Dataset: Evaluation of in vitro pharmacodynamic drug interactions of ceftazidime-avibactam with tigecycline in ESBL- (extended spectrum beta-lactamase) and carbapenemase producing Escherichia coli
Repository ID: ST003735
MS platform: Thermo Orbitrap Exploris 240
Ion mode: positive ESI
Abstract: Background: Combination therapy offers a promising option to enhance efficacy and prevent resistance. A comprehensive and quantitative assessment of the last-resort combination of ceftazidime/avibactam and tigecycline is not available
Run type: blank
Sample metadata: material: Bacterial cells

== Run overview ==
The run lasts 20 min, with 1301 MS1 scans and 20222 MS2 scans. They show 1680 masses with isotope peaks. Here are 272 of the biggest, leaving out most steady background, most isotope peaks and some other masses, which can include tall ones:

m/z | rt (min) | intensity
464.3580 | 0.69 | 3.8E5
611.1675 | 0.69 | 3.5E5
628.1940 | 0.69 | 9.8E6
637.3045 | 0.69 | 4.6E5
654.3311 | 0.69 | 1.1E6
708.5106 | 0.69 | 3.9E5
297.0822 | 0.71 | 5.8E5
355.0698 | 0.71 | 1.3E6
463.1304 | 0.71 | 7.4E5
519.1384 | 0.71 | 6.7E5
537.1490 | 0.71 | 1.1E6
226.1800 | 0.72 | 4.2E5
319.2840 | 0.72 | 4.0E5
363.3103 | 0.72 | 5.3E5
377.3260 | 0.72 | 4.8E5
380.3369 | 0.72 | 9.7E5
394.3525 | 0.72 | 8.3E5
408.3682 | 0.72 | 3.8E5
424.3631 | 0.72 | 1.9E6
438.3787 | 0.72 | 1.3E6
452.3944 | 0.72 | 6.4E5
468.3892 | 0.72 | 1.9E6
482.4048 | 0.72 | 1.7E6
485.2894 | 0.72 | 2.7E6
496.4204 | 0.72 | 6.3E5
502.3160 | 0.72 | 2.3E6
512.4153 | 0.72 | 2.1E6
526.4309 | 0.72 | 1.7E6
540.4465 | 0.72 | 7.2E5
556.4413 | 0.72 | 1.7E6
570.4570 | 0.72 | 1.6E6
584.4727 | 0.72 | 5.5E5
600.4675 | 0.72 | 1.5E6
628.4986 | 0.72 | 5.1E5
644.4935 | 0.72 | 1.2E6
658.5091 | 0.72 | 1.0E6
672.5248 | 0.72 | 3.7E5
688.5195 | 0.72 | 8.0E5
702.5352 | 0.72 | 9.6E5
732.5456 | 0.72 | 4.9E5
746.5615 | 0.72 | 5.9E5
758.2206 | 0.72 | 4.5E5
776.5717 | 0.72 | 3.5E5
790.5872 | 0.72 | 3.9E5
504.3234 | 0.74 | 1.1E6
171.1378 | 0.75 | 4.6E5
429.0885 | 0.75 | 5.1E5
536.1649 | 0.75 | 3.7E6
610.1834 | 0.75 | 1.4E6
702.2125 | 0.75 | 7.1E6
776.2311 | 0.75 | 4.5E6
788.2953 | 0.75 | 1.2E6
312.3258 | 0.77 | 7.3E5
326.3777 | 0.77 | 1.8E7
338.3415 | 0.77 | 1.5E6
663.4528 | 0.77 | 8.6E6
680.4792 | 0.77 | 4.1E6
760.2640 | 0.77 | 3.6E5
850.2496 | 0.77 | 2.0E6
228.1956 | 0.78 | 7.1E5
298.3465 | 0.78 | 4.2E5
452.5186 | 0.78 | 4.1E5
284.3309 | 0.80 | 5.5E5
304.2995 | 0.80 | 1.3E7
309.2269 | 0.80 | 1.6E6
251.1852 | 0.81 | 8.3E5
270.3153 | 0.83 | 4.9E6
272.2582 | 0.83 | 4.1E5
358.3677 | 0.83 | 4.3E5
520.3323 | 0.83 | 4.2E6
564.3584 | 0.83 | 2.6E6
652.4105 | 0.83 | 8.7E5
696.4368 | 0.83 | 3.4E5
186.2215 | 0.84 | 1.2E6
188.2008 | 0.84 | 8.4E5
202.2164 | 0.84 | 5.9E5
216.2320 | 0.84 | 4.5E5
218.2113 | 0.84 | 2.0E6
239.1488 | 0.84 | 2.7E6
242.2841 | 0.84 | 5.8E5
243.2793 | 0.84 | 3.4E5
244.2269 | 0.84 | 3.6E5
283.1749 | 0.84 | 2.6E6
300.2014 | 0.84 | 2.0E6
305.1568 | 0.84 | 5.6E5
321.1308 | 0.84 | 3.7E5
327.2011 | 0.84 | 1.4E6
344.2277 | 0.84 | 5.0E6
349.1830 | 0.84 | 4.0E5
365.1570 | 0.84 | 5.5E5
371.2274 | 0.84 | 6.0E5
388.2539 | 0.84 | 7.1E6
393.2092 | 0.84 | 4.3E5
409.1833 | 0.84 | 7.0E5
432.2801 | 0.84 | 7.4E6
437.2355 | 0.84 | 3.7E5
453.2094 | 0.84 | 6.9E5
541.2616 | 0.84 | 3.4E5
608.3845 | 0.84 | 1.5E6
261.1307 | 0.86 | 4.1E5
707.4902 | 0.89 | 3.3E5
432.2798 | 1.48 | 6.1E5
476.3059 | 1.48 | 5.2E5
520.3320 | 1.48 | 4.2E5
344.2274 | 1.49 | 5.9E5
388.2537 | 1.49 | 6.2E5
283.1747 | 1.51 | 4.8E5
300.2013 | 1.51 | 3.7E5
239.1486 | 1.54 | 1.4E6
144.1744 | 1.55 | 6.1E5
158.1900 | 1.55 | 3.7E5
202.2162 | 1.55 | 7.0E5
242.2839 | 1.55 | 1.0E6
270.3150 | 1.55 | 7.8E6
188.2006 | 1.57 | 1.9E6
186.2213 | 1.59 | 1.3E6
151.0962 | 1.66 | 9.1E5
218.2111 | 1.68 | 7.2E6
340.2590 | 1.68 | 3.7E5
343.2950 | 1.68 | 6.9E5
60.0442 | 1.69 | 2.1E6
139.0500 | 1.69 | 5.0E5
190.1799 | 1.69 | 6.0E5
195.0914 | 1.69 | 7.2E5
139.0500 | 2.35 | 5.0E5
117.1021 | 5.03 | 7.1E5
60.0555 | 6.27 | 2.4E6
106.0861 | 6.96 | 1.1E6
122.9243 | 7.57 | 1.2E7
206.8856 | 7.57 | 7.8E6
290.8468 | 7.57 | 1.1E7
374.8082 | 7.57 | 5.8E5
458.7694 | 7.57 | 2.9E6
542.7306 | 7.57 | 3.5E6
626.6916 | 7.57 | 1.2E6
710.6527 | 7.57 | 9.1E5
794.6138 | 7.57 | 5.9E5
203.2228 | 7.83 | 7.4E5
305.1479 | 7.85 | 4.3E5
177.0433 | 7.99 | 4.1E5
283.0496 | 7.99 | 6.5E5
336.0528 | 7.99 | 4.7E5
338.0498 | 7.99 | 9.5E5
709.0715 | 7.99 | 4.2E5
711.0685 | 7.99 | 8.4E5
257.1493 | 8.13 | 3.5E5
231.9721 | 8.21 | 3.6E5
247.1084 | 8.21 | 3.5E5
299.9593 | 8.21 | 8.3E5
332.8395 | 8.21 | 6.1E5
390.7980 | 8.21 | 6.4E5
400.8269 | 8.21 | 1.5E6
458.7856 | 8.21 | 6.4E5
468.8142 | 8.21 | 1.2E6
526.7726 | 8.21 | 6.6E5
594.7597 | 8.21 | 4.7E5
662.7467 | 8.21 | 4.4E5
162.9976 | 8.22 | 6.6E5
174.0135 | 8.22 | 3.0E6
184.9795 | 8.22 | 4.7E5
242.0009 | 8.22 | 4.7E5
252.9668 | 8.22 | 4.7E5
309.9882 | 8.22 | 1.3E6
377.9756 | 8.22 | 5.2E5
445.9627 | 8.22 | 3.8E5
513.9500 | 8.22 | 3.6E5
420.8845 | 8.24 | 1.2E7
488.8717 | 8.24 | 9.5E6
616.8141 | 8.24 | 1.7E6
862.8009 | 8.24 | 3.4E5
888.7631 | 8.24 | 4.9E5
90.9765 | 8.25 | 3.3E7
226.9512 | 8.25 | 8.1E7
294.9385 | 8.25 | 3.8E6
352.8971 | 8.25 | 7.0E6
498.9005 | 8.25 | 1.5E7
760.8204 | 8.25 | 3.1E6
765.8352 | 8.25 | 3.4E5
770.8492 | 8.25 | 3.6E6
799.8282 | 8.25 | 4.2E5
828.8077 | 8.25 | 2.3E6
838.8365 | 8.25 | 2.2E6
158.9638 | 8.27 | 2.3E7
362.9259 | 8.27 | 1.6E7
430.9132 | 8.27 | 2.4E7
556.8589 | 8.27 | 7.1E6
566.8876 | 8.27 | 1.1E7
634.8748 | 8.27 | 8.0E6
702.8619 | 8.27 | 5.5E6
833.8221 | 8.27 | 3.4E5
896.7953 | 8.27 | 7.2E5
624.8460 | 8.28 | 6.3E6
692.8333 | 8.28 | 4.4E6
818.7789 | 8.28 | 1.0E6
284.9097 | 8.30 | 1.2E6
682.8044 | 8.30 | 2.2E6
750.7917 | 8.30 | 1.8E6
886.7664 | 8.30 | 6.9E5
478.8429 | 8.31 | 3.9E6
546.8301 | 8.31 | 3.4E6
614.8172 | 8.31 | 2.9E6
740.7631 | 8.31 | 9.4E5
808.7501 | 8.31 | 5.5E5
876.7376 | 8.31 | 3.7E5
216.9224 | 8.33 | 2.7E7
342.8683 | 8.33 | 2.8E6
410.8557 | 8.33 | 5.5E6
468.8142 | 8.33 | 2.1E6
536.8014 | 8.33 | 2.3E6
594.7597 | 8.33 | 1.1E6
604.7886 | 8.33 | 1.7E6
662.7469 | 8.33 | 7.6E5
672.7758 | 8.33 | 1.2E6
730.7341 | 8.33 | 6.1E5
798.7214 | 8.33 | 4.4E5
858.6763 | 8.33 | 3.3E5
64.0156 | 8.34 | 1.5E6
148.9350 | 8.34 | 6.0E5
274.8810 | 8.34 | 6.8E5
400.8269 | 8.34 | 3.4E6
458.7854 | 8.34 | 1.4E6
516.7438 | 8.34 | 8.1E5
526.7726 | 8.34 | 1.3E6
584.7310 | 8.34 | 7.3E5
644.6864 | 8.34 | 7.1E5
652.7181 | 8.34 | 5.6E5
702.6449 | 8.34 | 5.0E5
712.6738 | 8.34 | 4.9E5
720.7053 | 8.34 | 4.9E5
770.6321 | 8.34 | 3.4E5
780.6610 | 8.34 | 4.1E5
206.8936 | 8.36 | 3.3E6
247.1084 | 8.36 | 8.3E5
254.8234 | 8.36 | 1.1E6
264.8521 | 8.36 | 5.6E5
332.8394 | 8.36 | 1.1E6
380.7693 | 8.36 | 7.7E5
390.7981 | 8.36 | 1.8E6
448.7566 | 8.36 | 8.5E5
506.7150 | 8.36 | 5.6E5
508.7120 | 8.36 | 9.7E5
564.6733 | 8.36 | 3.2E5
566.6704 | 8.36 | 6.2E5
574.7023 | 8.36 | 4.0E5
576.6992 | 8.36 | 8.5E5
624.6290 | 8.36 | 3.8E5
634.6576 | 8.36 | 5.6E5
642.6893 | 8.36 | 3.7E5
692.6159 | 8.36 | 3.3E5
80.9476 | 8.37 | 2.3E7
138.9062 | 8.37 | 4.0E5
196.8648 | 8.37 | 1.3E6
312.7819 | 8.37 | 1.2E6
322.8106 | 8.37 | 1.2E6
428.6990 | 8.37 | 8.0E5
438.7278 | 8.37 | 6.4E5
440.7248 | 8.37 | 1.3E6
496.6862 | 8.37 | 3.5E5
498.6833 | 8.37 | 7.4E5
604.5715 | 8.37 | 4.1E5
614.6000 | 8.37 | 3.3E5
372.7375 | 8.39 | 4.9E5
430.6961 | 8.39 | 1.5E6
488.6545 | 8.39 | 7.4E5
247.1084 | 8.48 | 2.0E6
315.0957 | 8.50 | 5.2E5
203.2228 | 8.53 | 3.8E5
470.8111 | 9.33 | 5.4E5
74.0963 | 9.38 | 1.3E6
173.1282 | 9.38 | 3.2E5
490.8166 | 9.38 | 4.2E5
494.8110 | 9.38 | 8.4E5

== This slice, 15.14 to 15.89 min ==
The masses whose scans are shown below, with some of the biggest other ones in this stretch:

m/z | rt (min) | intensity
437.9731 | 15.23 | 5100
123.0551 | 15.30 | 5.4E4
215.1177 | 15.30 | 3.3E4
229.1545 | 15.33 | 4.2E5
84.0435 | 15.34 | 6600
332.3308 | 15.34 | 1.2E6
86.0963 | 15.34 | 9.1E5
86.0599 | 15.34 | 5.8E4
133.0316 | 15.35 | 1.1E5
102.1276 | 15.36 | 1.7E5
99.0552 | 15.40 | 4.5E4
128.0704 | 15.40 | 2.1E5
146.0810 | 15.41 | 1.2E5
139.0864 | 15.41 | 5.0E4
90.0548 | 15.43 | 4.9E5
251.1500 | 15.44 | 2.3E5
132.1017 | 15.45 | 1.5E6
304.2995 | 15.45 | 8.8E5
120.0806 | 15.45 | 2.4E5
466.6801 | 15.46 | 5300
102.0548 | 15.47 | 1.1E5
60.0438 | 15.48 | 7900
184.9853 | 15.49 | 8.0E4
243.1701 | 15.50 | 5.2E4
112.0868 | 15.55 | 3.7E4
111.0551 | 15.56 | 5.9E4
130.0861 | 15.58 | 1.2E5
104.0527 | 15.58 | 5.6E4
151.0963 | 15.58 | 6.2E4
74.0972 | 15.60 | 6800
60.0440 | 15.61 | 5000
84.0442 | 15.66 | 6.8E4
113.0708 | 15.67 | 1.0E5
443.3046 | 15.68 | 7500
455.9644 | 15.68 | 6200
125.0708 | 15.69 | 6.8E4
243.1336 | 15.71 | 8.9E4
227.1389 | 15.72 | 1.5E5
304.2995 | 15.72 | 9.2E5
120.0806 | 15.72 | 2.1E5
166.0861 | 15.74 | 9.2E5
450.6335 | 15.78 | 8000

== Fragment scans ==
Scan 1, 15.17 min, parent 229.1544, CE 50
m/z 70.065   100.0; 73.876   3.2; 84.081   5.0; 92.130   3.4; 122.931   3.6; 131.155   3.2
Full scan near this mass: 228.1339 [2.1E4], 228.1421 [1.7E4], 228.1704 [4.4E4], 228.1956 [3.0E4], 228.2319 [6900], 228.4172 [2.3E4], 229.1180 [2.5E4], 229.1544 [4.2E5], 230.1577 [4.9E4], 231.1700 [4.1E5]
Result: The ion is C11H21N2O3+. (p = 0.92).
Peak formulas, by exact mass: 70.065 C4H8N+ (C7H13NO3 lost); 84.081 C5H10N+ (C6H11NO3 lost)

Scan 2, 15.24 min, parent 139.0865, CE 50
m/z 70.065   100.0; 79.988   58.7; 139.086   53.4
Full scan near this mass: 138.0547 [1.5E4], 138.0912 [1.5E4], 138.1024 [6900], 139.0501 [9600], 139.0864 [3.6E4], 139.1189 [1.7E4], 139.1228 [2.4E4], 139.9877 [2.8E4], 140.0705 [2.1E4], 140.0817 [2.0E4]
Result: The ion is C7H11N2O+. This ion alone may not settle the call. (p = 0.97).
Peak formulas, by exact mass: 70.065 C4H8N+ (C3H3NO lost); 139.086 C7H11N2O+ precursor

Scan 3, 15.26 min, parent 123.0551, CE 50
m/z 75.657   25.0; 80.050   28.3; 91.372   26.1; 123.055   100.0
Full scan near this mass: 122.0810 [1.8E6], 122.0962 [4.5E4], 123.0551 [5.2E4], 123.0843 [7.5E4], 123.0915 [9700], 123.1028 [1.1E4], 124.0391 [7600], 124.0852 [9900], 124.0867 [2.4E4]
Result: The ion is C6H7N2O+. Possibly formed in the source. The spectrum may be mixed.

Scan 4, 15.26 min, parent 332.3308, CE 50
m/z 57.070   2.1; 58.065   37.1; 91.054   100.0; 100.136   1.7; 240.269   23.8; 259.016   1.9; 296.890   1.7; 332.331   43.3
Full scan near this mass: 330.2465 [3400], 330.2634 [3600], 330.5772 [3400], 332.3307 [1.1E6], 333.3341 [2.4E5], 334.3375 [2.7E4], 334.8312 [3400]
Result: The ion is C23H42N+. (p = 1.00). Likely class: Benzene and substituted derivatives.
Peak formulas, by exact mass: 58.065 C3H8N+; 91.054 C7H7+; 240.269 C16H34N+ (C7H8 lost); 332.331 C23H42N+ precursor

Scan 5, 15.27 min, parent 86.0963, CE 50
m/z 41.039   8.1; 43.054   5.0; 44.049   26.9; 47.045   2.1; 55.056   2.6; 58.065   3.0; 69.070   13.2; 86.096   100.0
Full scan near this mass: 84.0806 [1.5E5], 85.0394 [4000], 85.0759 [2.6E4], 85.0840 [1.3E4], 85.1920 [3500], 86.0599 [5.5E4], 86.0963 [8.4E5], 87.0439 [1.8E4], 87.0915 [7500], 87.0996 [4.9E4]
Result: The ion is C5H12N+. (p = 1.00).
Peak formulas, by exact mass: 41.039 C3H5+ (C2H7N lost); 43.054 C3H7+ (C2H5N lost); 44.049 C2H6N+ (C3H6 lost); 58.065 C3H8N+ (C2H4 lost); 69.070 C5H9+ (NH3 lost); 86.096 C5H12N+ precursor

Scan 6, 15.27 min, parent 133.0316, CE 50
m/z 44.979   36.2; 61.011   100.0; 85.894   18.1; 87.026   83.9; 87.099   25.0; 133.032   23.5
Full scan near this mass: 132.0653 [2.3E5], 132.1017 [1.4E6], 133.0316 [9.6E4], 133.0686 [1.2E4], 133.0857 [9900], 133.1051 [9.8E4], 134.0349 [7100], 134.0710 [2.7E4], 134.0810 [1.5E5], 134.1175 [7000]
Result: The ion is C5H9O2S+. (p = 0.99).
Peak formulas, by exact mass: 44.979 CHS+ (C4H8O2 lost); 61.011 C2H5S+ (C3H4O2 lost); 87.026 C4H7S+ (CH2O2 lost); 133.032 C5H9O2S+ precursor

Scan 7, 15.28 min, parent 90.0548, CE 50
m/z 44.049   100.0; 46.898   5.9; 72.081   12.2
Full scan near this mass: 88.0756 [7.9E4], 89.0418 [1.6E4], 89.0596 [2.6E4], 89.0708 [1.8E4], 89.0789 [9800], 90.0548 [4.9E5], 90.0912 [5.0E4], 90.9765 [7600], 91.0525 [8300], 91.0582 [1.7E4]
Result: The ion is C3H8NO2+. (p = 1.00).
Peak formulas, by exact mass: 44.049 C2H6N+ (CH2O2 lost)
Structure candidates for C3H7NO2 [M+H]+, most likely first: Alanine, CC(N)C(=O)O 26%; other 74%

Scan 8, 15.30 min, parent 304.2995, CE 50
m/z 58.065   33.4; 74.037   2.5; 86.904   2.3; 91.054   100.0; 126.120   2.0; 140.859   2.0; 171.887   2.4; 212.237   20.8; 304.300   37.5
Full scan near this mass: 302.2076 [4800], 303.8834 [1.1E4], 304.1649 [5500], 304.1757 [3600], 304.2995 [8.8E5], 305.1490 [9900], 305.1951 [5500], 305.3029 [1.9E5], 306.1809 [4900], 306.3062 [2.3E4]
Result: The ion is C21H38N+. (p = 1.00). Likely class: Benzene and substituted derivatives.
Peak formulas, by exact mass: 58.065 C3H8N+; 91.054 C7H7+; 212.237 C14H30N+ (C7H8 lost); 304.300 C21H38N+ precursor

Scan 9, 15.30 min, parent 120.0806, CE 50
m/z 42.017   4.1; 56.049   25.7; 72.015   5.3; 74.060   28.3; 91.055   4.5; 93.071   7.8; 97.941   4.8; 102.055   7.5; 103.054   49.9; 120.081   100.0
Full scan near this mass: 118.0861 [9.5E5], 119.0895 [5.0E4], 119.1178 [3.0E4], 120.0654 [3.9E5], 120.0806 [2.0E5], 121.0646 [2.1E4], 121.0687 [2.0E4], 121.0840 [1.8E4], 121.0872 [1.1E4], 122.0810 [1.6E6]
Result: The ion is C8H10N+. Possibly formed in the source. (p = 1.00).
Peak formulas, by exact mass: 56.049 C3H6N+ (C5H4 lost); 91.055 C7H7+ (CH3N lost); 93.071 C7H9+ (HCN lost); 103.054 C8H7+ (NH3 lost); 120.081 C8H10N+ precursor

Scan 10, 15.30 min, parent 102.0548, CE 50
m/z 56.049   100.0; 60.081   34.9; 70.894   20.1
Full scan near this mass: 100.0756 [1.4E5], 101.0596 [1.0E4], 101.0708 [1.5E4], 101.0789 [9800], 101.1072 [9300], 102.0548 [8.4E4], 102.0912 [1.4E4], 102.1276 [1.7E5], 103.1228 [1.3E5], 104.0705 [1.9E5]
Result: The ion is C4H8NO2+. (p = 0.99). Likely class: Carboxylic acids and derivatives. Possibly formed in the source.
Peak formulas, by exact mass: 56.049 C3H6N+ (CH2O2 lost)

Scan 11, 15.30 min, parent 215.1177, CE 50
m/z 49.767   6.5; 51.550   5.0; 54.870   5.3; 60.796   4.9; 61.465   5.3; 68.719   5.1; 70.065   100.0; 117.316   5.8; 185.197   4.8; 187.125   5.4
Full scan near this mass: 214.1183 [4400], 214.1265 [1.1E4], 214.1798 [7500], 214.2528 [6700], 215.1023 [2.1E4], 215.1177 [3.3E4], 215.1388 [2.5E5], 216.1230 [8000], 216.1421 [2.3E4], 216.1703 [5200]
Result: Tentative composition C13H15N2O+. (p = 0.90) The spectrum may be mixed.
Peak formulas, by exact mass: 70.065 C4H8N+ (C9H7NO lost)

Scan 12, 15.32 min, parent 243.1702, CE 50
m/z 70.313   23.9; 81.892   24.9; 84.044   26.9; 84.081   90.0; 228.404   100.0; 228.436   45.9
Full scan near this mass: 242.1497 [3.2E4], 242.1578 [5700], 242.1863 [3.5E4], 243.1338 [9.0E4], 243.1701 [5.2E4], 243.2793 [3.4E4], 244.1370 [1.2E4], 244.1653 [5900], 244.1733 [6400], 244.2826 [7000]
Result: Tentative composition C12H23N2O3+. Some main peaks are unassigned, so the spectrum may be mixed. The spectrum may be mixed.

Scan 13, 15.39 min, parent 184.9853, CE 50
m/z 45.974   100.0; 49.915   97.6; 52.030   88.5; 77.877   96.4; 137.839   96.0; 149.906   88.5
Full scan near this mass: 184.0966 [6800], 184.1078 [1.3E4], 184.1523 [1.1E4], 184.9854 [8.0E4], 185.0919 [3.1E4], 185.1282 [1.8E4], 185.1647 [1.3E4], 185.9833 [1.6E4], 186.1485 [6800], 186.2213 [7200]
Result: Reads as inorganic or metal-containing ion. (p = 0.65)

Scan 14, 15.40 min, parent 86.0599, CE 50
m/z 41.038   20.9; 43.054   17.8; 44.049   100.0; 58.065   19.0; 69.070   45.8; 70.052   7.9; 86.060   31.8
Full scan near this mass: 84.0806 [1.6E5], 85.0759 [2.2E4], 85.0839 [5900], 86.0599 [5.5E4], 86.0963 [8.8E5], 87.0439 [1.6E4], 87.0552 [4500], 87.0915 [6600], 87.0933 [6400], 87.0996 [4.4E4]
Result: Ion C4H8NO+, likely [M+H]+ of C4H7NO; structure open. (p = 0.88) The spectrum may be mixed.
Peak formulas, by exact mass: 41.038 C3H5+ (CH3NO lost); 43.054 C3H7+ (HNCO lost); 44.049 C2H6N+ (C2H2O lost); 58.065 C3H8N+ (CO lost); 86.060 C4H8NO+ precursor
Structure candidates for C4H7NO [M+H]+, most likely first: pyrrolidin-3-one, O=C1CCNC1 10%; 2-methylazetidin-3-one, CC1NCC1=O 3%; other 87%

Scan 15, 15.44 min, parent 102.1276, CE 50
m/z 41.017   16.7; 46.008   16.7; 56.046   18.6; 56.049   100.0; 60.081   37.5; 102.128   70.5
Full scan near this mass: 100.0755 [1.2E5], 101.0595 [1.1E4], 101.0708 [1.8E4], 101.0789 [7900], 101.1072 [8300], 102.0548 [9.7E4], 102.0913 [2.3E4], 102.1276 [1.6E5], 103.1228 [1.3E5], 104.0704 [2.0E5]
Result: Ion C6H16N+, likely [M+H]+ of C6H15N; structure open.

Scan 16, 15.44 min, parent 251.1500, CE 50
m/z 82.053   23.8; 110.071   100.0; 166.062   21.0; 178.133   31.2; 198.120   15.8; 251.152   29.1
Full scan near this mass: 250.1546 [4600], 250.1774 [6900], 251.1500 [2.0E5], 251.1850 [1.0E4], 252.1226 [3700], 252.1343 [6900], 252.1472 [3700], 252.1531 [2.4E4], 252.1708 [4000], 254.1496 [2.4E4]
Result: Tentative composition C12H19N4O2+. (p = 0.59). Likely class: Carboxylic acids and derivatives.
Peak formulas, by exact mass: 110.071 C5H8N3+ (C7H11NO2 lost); 166.062 C7H8N3O2+ (C5H11N lost); 178.133 C10H16N3+ (C2H3NO2 lost); 251.152 C12H19N4O2+ precursor
Structure candidates, most likely first: Cyclo(histidyl-leucyl), CC(C)CC1NC(=O)C(Cc2cnc[nH]2)NC1=O as [M+H]+ 8%; Histidinyl-Leucine, CC(C)CC(NC(=O)C(N)Cc1c[nH]cn1)C(=O)O as [M+H-H2O]+ 3%; other 89%

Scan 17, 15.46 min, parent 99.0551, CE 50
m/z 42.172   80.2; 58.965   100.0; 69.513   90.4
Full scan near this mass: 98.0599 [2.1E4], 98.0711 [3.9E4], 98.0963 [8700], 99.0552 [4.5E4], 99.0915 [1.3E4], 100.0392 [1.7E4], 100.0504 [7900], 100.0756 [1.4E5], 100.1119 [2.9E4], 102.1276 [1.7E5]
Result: Tentative composition C4H7N2O+. Possibly formed in the source. Some main peaks are unassigned, so the spectrum may be mixed.

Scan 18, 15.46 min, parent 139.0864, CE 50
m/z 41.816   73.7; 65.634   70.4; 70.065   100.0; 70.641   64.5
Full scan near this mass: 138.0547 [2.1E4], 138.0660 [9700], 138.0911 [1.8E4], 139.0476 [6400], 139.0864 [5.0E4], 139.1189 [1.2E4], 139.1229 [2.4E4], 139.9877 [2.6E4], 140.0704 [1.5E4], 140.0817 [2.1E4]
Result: The ion is C7H11N2O+. This ion alone may not settle the call.

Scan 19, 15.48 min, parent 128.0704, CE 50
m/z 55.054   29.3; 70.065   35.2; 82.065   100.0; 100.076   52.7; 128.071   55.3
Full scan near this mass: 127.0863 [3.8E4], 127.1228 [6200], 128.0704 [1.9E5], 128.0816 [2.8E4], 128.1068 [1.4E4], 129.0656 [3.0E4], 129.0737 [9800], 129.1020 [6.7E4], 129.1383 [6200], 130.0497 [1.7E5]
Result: Ion C6H10NO2+, likely [M+H]+ of C6H9NO2; structure open. (p = 0.75).
Peak formulas, by exact mass: 55.054 C4H7+ (C2H3NO2 lost); 70.065 C4H8N+ (C2H2O2 lost); 82.065 C5H8N+ (CH2O2 lost); 100.076 C5H10NO+ (CO lost); 128.071 C6H10NO2+ precursor

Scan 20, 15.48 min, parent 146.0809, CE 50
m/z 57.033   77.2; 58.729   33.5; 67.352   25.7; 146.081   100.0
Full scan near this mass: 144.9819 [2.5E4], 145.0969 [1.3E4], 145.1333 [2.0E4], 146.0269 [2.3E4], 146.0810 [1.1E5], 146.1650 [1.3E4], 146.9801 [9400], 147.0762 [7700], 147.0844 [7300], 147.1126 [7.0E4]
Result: The ion is C6H12NO3+. A better scan would help confirm this. (p = 0.97).
Peak formulas, by exact mass: 57.033 C3H5O+ (C3H7NO2 lost); 146.081 C6H12NO3+ precursor

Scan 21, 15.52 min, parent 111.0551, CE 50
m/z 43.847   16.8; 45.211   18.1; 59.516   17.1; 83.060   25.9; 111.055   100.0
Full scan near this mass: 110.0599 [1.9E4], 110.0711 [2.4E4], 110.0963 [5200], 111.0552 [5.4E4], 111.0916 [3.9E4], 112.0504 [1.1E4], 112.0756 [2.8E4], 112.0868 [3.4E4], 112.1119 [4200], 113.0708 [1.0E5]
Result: The ion is C5H7N2O+. A better scan would help confirm this.

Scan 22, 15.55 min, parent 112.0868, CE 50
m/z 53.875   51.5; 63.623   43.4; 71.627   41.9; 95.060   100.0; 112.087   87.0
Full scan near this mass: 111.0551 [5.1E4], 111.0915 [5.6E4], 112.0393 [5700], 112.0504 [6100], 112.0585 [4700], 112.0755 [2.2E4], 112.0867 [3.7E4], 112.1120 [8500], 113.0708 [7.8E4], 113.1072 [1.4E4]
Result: The ion is C5H10N3+. A better scan would help confirm this. The spectrum may be mixed.

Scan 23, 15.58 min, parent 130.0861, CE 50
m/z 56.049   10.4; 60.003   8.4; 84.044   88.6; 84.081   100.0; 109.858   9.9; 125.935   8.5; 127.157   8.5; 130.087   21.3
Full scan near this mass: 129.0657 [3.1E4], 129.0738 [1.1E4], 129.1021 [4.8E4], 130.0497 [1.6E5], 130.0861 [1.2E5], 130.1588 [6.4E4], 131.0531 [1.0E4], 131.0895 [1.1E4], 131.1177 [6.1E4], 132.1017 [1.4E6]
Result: [M+H]+ of C6H11NO2; best candidate, uncertain: Pipecolic acid, O=C(O)C1CCCCN1. (p = 0.69) The spectrum may be mixed.
Peak formulas, by exact mass: 56.049 C3H6N+ (C3H6O2 lost); 84.044 C4H6NO+ (C2H6O lost); 84.081 C5H10N+ (CH2O2 lost); 130.087 C6H12NO2+ precursor
Structure candidates for C6H11NO2 [M+H]+, most likely first: Pipecolic acid, O=C(O)C1CCCCN1 69%; other 31%

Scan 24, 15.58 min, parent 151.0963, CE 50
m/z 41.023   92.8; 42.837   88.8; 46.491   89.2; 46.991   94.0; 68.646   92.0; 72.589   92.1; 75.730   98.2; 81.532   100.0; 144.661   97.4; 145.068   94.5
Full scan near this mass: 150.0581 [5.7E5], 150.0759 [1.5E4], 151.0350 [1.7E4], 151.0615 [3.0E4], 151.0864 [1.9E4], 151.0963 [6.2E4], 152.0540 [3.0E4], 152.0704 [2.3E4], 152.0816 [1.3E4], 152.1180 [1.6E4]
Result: Tentative composition C6H15O4+. Some main peaks are unassigned, so the spectrum may be mixed. The spectrum may be mixed.

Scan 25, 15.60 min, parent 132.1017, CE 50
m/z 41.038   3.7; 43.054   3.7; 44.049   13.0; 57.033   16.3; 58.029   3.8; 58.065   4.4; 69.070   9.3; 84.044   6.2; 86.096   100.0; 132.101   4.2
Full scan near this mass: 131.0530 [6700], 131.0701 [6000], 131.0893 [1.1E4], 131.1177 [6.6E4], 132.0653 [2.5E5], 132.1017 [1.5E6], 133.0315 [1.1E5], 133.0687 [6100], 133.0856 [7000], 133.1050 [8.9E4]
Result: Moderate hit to Leucine, CC(C)CC(N)C(=O)O; C6H13NO2 as [M+H]+. The formula is firmer than the structure. The isomer Norleucine (CCCCC(N)C(=O)O) fits about as well. (Carboxylic acids and derivatives).
Peak formulas, by exact mass: 41.038 C3H5+ (C3H9NO2 lost); 43.054 C3H7+ (C3H7NO2 lost); 44.049 C2H6N+ (C4H8O2 lost); 69.070 C5H9+ (CH5NO2 lost); 86.096 C5H12N+ (CH2O2 lost); 132.101 C6H14NO2+ precursor

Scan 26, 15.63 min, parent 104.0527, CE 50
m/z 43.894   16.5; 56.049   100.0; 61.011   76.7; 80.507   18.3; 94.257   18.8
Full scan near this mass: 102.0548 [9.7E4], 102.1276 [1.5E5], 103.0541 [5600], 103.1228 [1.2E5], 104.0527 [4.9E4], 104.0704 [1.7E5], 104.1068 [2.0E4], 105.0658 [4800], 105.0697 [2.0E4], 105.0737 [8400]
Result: The ion is C4H10NS+. Possibly formed in the source. (p = 1.00) The spectrum may be mixed.
Peak formulas, by exact mass: 56.049 C3H6N+ (CH4S lost); 61.011 C2H5S+ (C2H5N lost)

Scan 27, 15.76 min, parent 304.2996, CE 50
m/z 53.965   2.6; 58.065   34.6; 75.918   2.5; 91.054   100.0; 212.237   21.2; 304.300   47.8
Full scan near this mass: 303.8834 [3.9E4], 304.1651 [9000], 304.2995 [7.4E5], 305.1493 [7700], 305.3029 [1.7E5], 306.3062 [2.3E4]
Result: The ion is C21H38N+. (p = 1.00).
Peak formulas, by exact mass: 58.065 C3H8N+; 91.054 C7H7+; 212.237 C14H30N+ (C7H8 lost); 304.300 C21H38N+ precursor

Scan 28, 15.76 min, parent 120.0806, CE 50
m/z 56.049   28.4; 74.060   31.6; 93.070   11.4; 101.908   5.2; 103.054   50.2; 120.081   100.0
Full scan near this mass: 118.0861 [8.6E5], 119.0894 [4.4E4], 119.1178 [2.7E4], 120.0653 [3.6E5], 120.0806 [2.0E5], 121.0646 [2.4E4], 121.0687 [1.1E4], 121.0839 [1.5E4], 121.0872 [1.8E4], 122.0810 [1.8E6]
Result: The ion is C8H10N+. Possibly formed in the source. (p = 1.00).
Peak formulas, by exact mass: 56.049 C3H6N+ (C5H4 lost); 93.070 C7H9+ (HCN lost); 103.054 C8H7+ (NH3 lost); 120.081 C8H10N+ precursor

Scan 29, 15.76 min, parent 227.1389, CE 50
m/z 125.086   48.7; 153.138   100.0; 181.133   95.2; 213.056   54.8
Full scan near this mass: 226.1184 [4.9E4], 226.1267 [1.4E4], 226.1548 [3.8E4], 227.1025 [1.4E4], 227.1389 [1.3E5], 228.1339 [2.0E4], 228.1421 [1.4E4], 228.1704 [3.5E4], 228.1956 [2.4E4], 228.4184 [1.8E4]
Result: The ion is C11H19N2O3+. (p = 0.90). Likely class: Carboxylic acids and derivatives.
Peak formulas, by exact mass: 153.138 C9H17N2+ (C2H2O3 lost); 181.133 C10H17N2O+ (CH2O2 lost)

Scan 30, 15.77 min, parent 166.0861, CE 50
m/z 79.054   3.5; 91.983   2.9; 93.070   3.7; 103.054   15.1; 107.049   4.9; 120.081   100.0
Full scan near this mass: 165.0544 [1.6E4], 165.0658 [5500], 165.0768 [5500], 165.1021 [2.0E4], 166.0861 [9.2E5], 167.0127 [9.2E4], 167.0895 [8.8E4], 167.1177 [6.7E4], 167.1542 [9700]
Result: Putatively Phenylalanine (C9H11NO2, [M+H]+): NC(Cc1ccccc1)C(=O)O Regioisomers cannot be ruled out by MS2. (Carboxylic acids and derivatives).
Peak formulas, by exact mass: 79.054 C6H7+ (C3H5NO2 lost); 93.070 C7H9+ (C2H3NO2 lost); 103.054 C8H7+ (CH5NO2 lost); 107.049 C7H7O+ (C2H5NO lost); 120.081 C8H10N+ (CH2O2 lost)

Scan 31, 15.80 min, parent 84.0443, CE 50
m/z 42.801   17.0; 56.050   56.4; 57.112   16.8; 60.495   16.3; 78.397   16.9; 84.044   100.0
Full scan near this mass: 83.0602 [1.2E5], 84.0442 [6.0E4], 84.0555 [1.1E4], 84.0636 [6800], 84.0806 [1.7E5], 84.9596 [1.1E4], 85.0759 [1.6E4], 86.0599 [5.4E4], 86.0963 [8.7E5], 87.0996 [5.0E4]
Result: The ion is C4H6NO+. A better scan would help confirm this. The spectrum may be mixed.

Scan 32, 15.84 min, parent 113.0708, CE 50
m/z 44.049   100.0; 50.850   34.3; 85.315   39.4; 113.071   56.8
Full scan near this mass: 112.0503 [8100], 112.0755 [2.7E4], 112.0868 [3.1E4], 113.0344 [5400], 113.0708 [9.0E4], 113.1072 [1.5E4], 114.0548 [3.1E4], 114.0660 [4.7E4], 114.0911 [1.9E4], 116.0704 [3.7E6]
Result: Ion C5H9N2O+, likely [M+H]+ of C5H8N2O; structure open. A better scan would help confirm this. (p = 0.80).
Peak formulas, by exact mass: 44.049 C2H6N+ (C3H3NO lost); 113.071 C5H9N2O+ precursor
Structure candidates for C5H8N2O [M+H]+, most likely first: 2,4-dimethyl-1,2-dihydroimidazol-5-one, CC1=NC(C)NC1=O 21%; 1,2-dimethylimidazol-4-ol, Cc1nc(O)cn1C 6%; other 73%

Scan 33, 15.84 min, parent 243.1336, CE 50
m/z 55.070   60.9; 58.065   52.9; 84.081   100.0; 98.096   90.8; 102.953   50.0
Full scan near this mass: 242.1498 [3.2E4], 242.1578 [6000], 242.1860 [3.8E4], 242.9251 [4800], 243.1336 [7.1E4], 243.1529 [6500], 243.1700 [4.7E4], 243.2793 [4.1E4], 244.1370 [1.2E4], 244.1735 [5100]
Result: Tentative composition C11H19N2O4+. (p = 0.72) Likely class: Carboxylic acids and derivatives. The spectrum may be mixed.
Peak formulas, by exact mass: 58.065 C3H8N+ (C8H11NO4 lost); 84.081 C5H10N+ (C6H9NO4 lost); 98.096 C6H12N+ (C5H7NO4 lost)

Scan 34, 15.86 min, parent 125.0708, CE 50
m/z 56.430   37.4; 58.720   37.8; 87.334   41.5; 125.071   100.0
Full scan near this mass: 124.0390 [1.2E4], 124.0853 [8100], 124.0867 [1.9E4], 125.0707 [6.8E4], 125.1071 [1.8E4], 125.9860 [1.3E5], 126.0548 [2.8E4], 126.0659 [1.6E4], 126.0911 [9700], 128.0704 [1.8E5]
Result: The ion is C6H9N2O+. A better scan would help confirm this. Some main peaks are unassigned, so the spectrum may be mixed.

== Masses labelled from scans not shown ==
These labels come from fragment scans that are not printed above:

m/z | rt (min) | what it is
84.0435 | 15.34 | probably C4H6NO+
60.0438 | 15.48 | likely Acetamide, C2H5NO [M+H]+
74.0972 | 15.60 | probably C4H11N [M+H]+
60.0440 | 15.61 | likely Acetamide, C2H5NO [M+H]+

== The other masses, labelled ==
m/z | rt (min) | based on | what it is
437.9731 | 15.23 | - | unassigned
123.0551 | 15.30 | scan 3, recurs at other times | probably C6H7N2O+ (the spectrum may be mixed) (perhaps background, or a peak's tail)
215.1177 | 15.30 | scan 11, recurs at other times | tentatively C13H15N2O+ (the spectrum may be mixed) (perhaps background, or a peak's tail)
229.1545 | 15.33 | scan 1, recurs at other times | C11H21N2O3+ (perhaps background, or a peak's tail)
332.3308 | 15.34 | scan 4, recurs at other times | C23H42N+ (perhaps background, or a peak's tail)
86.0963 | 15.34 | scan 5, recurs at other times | C5H12N+ (perhaps background, or a peak's tail)
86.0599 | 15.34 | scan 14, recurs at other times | probably C4H7NO [M+H]+ (the spectrum may be mixed) (perhaps background, or a peak's tail)
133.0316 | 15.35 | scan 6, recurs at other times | C5H9O2S+ (perhaps background, or a peak's tail)
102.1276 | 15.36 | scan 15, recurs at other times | probably C6H15N [M+H]+ (perhaps background, or a peak's tail)
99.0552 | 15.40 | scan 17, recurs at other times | tentatively C4H7N2O+ (the spectrum may be mixed) (perhaps background, or a peak's tail)
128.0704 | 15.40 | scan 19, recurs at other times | probably C6H9NO2 [M+H]+ (perhaps background, or a peak's tail)
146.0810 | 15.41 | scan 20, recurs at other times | probably C6H12NO3+ (perhaps background, or a peak's tail)
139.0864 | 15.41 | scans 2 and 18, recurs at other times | probably C7H11N2O+ (perhaps background, or a peak's tail)
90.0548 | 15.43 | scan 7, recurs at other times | C3H8NO2+ (perhaps background, or a peak's tail)
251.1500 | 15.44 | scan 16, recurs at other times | tentatively C12H19N4O2+ (perhaps background, or a peak's tail)
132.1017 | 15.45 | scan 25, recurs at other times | tentatively Leucine or an isomer, C6H13NO2 [M+H]+ (perhaps background, or a peak's tail)
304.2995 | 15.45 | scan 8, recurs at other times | C21H38N+ (perhaps background, or a peak's tail)
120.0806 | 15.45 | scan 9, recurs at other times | C8H10N+ (perhaps background, or a peak's tail)
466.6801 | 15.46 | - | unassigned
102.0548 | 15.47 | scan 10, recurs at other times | C4H8NO2+ (perhaps background, or a peak's tail)
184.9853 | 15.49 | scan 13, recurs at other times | probably an inorganic or metal-containing ion (perhaps background, or a peak's tail)
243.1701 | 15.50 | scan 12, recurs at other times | tentatively C12H23N2O3+ (the spectrum may be mixed) (perhaps background, or a peak's tail)
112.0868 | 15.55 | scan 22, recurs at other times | probably C5H10N3+ (the spectrum may be mixed) (perhaps background, or a peak's tail)
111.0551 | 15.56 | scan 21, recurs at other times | probably C5H7N2O+ (perhaps background, or a peak's tail)
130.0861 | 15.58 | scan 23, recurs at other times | tentatively Pipecolic acid, C6H11NO2 [M+H]+ (the spectrum may be mixed) (perhaps background, or a peak's tail)
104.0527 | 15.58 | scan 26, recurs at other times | C4H10NS+ (the spectrum may be mixed) (perhaps background, or a peak's tail)
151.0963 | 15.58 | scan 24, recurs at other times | tentatively C6H15O4+ (the spectrum may be mixed) (perhaps background, or a peak's tail)
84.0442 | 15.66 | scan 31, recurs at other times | probably C4H6NO+ (the spectrum may be mixed) (perhaps background, or a peak's tail)
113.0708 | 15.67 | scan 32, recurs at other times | probably C5H8N2O [M+H]+ (perhaps background, or a peak's tail)
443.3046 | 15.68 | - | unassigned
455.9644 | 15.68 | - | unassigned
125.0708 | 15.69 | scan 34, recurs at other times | probably C6H9N2O+ (the spectrum may be mixed) (perhaps background, or a peak's tail)
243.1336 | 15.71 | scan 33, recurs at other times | tentatively C11H19N2O4+ (the spectrum may be mixed) (perhaps background, or a peak's tail)
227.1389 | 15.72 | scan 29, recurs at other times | C11H19N2O3+ (perhaps background, or a peak's tail)
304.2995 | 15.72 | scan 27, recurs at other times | C21H38N+ (perhaps background, or a peak's tail)
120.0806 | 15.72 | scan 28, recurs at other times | C8H10N+ (perhaps background, or a peak's tail)
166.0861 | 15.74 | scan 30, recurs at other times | putatively Phenylalanine, C9H11NO2 [M+H]+ (perhaps background, or a peak's tail)
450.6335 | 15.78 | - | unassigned